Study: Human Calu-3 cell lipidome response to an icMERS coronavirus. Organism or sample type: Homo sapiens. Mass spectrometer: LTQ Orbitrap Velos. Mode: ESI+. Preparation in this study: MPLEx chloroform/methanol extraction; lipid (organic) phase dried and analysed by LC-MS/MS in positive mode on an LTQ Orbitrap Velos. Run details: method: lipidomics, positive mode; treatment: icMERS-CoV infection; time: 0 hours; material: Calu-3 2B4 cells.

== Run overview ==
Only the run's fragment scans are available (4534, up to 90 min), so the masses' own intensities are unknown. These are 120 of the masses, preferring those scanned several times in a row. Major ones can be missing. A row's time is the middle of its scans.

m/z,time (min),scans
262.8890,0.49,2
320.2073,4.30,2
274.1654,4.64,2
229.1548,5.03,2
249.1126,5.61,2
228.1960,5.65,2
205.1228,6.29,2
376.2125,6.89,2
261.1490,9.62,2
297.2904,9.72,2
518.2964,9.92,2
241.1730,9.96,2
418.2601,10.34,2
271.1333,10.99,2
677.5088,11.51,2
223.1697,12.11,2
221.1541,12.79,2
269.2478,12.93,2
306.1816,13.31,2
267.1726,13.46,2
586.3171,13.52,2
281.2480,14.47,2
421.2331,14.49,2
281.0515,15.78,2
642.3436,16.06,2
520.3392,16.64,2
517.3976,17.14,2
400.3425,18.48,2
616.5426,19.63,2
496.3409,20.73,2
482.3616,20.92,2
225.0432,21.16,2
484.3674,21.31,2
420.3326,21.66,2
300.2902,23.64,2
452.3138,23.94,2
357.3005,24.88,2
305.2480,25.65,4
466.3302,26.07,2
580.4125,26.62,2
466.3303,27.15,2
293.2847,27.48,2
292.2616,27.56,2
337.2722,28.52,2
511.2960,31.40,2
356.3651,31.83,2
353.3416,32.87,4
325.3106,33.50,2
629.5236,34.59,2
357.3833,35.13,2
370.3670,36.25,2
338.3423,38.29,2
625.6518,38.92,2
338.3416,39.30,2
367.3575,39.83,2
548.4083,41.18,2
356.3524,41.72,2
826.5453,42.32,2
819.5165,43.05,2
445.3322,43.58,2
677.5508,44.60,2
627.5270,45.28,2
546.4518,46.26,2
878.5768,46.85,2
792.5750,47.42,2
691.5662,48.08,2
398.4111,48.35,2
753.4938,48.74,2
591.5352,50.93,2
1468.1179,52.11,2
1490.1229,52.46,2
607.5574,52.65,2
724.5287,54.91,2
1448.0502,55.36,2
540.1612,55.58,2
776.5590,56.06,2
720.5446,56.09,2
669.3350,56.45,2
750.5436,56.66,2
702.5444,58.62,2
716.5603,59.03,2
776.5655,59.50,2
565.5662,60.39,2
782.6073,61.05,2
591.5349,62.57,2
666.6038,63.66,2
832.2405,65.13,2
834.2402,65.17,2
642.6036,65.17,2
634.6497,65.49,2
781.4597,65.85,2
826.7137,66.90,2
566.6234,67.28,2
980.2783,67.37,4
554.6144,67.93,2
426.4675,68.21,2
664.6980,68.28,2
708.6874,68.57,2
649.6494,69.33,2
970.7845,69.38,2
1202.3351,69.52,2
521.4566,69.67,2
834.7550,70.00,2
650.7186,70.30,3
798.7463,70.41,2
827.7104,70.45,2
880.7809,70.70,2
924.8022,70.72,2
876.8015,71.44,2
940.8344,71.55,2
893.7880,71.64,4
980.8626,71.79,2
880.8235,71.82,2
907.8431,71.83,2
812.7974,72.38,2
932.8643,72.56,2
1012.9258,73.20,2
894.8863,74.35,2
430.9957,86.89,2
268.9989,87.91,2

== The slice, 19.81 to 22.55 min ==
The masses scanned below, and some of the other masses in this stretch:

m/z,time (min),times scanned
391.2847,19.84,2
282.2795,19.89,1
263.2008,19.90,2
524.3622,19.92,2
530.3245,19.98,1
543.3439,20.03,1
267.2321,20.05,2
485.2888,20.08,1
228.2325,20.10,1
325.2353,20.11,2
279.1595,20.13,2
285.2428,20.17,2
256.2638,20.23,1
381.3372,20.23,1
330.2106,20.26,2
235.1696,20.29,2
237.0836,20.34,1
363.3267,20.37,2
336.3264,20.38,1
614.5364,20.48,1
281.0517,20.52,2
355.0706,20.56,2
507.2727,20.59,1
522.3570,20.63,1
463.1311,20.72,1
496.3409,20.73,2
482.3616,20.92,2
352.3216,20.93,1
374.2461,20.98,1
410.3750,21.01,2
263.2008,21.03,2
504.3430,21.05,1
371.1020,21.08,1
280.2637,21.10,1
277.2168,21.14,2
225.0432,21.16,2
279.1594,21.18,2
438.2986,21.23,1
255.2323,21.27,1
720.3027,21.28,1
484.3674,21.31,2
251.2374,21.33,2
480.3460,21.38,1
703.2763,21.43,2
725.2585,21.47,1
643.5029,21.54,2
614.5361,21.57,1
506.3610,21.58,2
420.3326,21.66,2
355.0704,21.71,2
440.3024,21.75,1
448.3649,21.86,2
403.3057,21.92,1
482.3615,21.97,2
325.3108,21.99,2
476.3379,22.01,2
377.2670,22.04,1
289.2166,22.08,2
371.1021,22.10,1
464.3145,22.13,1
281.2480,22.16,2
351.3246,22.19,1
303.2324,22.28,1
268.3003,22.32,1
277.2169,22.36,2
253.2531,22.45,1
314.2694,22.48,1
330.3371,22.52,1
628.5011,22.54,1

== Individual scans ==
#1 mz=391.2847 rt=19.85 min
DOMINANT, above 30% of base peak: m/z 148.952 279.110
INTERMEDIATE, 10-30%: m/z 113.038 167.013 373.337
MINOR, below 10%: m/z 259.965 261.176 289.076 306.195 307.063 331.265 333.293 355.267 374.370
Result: Composition C24H39O4+; not identified further. A better scan would help confirm this. Some main peaks are unassigned, so the spectrum may be mixed.

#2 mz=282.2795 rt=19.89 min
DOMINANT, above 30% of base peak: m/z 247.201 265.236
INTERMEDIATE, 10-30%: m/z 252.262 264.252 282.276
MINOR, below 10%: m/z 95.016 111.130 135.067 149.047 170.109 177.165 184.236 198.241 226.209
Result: Best ion formula, uncertain: C18H36NO+. Some main peaks are unassigned, so the spectrum may be mixed.

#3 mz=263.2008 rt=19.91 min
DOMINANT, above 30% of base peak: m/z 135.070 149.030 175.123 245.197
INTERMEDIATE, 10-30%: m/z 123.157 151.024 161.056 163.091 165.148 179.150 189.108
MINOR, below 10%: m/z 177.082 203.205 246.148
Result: Composition C17H27O2+; not identified further. A better scan would help confirm this. Some main peaks are unassigned, so the spectrum may be mixed.

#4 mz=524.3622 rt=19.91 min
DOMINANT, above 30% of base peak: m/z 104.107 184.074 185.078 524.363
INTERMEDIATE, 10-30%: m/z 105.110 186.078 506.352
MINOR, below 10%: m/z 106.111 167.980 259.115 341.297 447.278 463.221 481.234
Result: Composition C26H53NO7P+; not identified further. What was isolated is the M+2 isotope of that ion. (p = 0.93)

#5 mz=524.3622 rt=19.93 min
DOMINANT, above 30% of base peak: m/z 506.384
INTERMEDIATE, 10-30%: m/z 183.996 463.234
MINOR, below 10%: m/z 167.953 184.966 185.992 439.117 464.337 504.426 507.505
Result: Best ion formula, uncertain: C26H53NO7P+. What was isolated is the M+2 isotope of that ion.

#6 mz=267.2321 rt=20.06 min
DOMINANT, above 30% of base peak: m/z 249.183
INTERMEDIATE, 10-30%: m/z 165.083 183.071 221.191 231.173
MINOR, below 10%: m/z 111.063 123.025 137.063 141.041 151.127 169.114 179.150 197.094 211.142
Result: Best ion formula, uncertain: C17H31O2+. Some main peaks are unassigned, so the spectrum may be mixed.

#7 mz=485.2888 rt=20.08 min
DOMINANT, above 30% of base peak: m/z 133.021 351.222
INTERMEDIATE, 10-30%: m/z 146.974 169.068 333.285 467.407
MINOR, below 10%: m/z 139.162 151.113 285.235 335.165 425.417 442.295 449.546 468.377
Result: Best ion formula, uncertain: C29H41O6+. A better scan would help confirm this. Some main peaks are unassigned, so the spectrum may be mixed.

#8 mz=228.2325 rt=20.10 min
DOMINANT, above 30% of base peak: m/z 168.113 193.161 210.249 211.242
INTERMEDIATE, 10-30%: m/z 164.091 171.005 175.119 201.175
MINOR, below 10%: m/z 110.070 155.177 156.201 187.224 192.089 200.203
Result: Best ion formula, uncertain: C14H30NO+. Some main peaks are unassigned, so the spectrum may be mixed.

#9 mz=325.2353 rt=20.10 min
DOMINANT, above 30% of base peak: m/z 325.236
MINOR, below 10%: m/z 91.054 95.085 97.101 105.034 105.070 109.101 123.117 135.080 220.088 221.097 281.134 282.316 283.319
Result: Small ions: 123.117 C9H15+, 109.101 C8H13+, 105.070 C8H9+, 97.101 C7H13+, 95.085 C7H11+, 91.054 C7H7+. Often a marker: 91.054 (benzyl or tropylium); isomers are possible. No confident formula. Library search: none.

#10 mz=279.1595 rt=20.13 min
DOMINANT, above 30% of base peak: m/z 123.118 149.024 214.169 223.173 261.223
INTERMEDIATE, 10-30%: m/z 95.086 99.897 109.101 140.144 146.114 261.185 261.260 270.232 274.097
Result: Likely formula C16H22O4 ([M+H]+, ion C16H23O4+).

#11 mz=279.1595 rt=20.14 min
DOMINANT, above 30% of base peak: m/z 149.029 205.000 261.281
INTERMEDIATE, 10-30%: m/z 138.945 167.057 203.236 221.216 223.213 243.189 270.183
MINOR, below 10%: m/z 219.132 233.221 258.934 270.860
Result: Composition C16H23O4+; not identified further. A better scan would help confirm this. Some main peaks are unassigned, so the spectrum may be mixed.

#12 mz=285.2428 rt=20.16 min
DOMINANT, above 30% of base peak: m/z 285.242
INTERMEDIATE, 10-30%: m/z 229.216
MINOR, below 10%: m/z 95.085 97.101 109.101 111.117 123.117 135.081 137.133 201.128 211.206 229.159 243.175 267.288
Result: Tentatively the lipid MG 14:0 (C17H34O4, [M+H-H2O]+). (p = 0.58).
Peak assignments:
m/z 95.085 C7H11+
m/z 97.101 C7H13+
m/z 109.101 C8H13+
m/z 111.117 C8H15+
m/z 123.117 C9H15+
m/z 135.081 C9H11O+
m/z 137.133 C10H17+
m/z 211.206 C14H27O+ loss of C3H6O2
m/z 229.216 C14H29O2+ loss of C3H4O
m/z 285.242 precursor

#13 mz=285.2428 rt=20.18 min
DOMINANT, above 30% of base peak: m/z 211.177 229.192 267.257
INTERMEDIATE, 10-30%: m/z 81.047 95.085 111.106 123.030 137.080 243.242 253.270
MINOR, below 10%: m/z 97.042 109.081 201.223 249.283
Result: Best ion formula, uncertain: C17H33O3+. Some main peaks are unassigned, so the spectrum may be mixed.

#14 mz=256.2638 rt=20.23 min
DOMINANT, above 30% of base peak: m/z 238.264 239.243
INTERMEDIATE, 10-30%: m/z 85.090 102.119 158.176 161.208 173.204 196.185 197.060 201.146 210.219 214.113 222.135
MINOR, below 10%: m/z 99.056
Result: Best ion formula, uncertain: C16H34NO+. Some main peaks are unassigned, so the spectrum may be mixed.

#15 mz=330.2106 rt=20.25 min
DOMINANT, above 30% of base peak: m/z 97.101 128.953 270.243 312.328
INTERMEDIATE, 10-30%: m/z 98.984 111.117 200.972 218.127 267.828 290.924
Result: Small ions: 111.117 C8H15+, 97.101 C7H13+. No confident formula. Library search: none.

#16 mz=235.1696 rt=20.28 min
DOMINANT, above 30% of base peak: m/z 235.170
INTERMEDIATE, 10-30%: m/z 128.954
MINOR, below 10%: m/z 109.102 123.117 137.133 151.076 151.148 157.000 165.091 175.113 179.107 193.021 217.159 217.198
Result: Likely formula C15H22O2 ([M+H]+, ion C15H23O2+).

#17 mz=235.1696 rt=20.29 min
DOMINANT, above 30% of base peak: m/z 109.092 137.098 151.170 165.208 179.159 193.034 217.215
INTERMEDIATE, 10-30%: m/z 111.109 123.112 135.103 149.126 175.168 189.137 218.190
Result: Best ion formula, uncertain: C15H23O2+. A better scan would help confirm this. Some main peaks are unassigned, so the spectrum may be mixed.

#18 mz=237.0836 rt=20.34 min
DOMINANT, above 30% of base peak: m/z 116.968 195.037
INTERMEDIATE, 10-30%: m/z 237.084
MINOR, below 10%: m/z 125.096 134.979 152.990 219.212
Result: Reads as inorganic or metal-containing ion. (p = 0.93)

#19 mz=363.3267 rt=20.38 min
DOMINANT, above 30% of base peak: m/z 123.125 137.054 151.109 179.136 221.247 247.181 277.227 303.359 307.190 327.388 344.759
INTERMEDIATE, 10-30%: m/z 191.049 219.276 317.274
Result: Best ion formula, uncertain: C24H43O2+. A better scan would help confirm this. Some main peaks are unassigned, so the spectrum may be mixed.

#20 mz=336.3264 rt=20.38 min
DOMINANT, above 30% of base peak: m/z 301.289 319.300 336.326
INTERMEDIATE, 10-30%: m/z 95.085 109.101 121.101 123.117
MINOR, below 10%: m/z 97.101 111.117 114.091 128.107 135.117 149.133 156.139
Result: Composition C22H42NO+; not identified further. (p = 0.99).
Peak assignments:
m/z 95.085 C7H11+
m/z 97.101 C7H13+
m/z 109.101 C8H13+
m/z 111.117 C8H15+
m/z 114.091 C6H12NO+
m/z 121.101 C9H13+
m/z 123.117 C9H15+
m/z 128.107 C7H14NO+
m/z 135.117 C10H15+
m/z 149.133 C11H17+
m/z 156.139 C9H18NO+
m/z 301.289 C22H37+ loss of H2O + NH3
m/z 319.300 C22H39O+ loss of NH3
m/z 336.326 precursor

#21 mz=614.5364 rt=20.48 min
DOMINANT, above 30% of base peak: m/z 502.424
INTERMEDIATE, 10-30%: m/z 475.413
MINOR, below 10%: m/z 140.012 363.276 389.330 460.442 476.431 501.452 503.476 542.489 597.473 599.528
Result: Reads as inorganic or metal-containing ion. A better scan would help confirm this. (p = 0.78)

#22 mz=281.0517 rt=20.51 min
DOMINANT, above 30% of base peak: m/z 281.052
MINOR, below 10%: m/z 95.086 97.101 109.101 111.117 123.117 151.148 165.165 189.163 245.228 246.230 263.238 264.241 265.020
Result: No confident formula. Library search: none.

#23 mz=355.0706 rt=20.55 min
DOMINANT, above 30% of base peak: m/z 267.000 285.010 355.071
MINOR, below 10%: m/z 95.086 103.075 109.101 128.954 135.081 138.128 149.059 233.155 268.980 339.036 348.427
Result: Reads as siloxane background ion. (p = 0.95)

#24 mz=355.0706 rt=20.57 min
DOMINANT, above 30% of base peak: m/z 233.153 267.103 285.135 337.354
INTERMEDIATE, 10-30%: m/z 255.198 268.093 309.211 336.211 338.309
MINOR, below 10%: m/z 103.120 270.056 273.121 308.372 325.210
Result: Reads as siloxane background ion. A better scan would help confirm this. (p = 0.93)

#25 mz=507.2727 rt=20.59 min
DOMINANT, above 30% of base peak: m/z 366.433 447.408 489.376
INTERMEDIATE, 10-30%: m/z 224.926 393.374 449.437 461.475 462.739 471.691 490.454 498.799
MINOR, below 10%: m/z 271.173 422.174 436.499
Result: Composition C29H40NaO6+; not identified further. This ion alone may not settle the call. Some main peaks are unassigned, so the spectrum may be mixed.

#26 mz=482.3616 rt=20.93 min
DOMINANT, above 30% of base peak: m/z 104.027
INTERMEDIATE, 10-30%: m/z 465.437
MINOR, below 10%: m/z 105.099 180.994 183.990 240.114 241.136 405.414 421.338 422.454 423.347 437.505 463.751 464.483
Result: Probably LPC O-16:0, C24H52NO6P, as [M+H]+. A better scan would help confirm this. (p = 0.78)

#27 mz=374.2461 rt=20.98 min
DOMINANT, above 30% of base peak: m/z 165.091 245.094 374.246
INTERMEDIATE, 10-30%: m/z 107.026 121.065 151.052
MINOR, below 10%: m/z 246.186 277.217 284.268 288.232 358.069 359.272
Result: Likely formula C20H33ClO3 ([M+NH4]+, ion C20H37ClNO3+). (p = 0.75).
Peak assignments:
m/z 107.026 C4H8ClO+
m/z 121.065 C8H9O+
m/z 151.052 C6H12ClO2+
m/z 165.091 C10H13O2+
m/z 245.094 C12H18ClO3+
m/z 288.232 C19H30NO+
m/z 374.246 precursor
Chance of each structure for C20H33ClO3 [M+NH4]+:
CC(C)(C)CC(C)(C)c1ccc(OCCOCCOCCCl)cc1: 25%
something else: 75%

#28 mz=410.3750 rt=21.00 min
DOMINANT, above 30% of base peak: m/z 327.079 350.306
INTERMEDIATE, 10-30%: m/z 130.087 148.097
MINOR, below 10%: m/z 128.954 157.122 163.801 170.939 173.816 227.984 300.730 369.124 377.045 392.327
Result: Small ions: 148.097 C6H14NO3+, 130.087 C6H12NO2+. No confident formula. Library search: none.

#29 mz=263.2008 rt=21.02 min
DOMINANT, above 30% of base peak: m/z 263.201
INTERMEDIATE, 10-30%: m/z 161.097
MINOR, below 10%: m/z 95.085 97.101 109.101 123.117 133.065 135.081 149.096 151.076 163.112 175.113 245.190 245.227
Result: Composition C17H27O2+; not identified further. A better scan would help confirm this. (p = 0.97).
Peak assignments:
m/z 95.085 C7H11+
m/z 97.101 C7H13+
m/z 109.101 C8H13+
m/z 123.117 C9H15+
m/z 133.065 C9H9O+
m/z 135.081 C9H11O+
m/z 149.096 C10H13O+
m/z 151.076 C9H11O2+
m/z 161.097 C11H13O+
m/z 163.112 C11H15O+
m/z 175.113 C12H15O+ loss of C5H12O
m/z 245.190 C17H25O+ loss of H2O
m/z 263.201 precursor

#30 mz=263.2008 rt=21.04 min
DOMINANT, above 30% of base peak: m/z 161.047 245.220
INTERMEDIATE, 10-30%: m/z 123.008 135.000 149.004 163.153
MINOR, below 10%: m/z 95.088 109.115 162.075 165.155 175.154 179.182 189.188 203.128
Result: Composition C17H27O2+; not identified further. A better scan would help confirm this. Some main peaks are unassigned, so the spectrum may be mixed.

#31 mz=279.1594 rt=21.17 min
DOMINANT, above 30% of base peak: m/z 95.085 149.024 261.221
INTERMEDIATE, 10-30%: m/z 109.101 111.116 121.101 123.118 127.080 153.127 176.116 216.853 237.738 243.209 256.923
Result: Likely formula C16H22O4 ([M+H]+, ion C16H23O4+).

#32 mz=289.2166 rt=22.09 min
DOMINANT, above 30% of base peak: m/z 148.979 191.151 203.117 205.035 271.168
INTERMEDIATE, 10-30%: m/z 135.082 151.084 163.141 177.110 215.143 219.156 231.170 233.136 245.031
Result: Best ion formula, uncertain: C19H29O2+. Some main peaks are unassigned, so the spectrum may be mixed.

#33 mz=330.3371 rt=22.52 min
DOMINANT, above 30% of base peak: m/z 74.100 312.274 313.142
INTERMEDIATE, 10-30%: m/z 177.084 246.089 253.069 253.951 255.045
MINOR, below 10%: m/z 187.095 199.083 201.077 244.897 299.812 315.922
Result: Best ion formula, uncertain: C20H44NO2+.

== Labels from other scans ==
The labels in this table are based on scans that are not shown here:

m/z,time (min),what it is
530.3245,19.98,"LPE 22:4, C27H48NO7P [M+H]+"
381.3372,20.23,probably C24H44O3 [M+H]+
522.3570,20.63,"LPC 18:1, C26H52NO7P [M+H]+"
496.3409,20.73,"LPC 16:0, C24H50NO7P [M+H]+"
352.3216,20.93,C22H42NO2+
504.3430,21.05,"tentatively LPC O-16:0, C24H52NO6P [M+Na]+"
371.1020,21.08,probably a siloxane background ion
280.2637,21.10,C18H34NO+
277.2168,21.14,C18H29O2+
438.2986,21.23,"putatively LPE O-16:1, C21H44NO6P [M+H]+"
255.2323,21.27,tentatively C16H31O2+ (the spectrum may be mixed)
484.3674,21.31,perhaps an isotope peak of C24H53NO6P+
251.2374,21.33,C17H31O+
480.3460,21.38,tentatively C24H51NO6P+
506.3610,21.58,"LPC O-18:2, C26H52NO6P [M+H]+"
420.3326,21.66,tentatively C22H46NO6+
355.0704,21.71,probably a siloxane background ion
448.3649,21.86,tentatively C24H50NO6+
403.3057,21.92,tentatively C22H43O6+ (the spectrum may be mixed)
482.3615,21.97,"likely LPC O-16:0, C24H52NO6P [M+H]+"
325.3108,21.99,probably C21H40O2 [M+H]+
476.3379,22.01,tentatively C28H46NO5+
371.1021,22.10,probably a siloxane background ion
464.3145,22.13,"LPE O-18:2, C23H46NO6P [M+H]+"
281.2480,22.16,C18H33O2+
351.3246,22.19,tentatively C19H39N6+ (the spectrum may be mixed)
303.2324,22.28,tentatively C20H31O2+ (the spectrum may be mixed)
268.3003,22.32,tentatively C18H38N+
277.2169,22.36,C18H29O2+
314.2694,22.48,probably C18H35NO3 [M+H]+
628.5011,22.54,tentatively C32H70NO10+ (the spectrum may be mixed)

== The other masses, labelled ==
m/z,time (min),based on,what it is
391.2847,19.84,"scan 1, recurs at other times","probably C24H39O4+ (the spectrum may be mixed) (perhaps background, or a peak's tail)"
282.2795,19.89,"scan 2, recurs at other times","tentatively C18H36NO+ (the spectrum may be mixed) (perhaps background, or a peak's tail)"
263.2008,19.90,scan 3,probably C17H27O2+ (the spectrum may be mixed)
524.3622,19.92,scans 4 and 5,perhaps an isotope peak of C26H53NO7P+
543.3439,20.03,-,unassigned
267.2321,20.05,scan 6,tentatively C17H31O2+ (the spectrum may be mixed)
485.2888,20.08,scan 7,tentatively C29H41O6+ (the spectrum may be mixed)
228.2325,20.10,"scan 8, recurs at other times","tentatively C14H30NO+ (the spectrum may be mixed) (perhaps background, or a peak's tail)"
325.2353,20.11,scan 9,unassigned
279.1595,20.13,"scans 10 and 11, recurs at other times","probably C16H22O4 [M+H]+ (perhaps background, or a peak's tail)"
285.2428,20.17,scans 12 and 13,"tentatively MG 14:0, C17H34O4 [M+H-H2O]+"
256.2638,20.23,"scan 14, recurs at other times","tentatively C16H34NO+ (the spectrum may be mixed) (perhaps background, or a peak's tail)"
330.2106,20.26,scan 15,unassigned
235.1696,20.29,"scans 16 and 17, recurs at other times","probably C15H22O2 [M+H]+ (perhaps background, or a peak's tail)"
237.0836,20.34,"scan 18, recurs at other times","probably an inorganic or metal-containing ion (perhaps background, or a peak's tail)"
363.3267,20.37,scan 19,tentatively C24H43O2+ (the spectrum may be mixed)
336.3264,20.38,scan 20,C22H42NO+
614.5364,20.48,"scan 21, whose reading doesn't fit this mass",unassigned
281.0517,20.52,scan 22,unassigned
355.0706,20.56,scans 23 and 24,probably a siloxane background ion
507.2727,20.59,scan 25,probably C29H40NaO6+ (the spectrum may be mixed)
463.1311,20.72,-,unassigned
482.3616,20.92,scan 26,"likely LPC O-16:0, C24H52NO6P [M+H]+"
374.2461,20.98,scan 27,probably C20H33ClO3 [M+NH4]+
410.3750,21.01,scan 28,unassigned
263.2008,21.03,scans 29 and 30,probably C17H27O2+
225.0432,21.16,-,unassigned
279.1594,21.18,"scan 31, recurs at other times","probably C16H22O4 [M+H]+ (perhaps background, or a peak's tail)"
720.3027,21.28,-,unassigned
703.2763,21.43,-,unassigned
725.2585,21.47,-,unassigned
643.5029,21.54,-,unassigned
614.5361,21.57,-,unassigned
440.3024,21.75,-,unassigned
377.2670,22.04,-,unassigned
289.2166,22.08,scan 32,tentatively C19H29O2+ (the spectrum may be mixed)
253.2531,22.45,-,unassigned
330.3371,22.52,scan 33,tentatively C20H44NO2+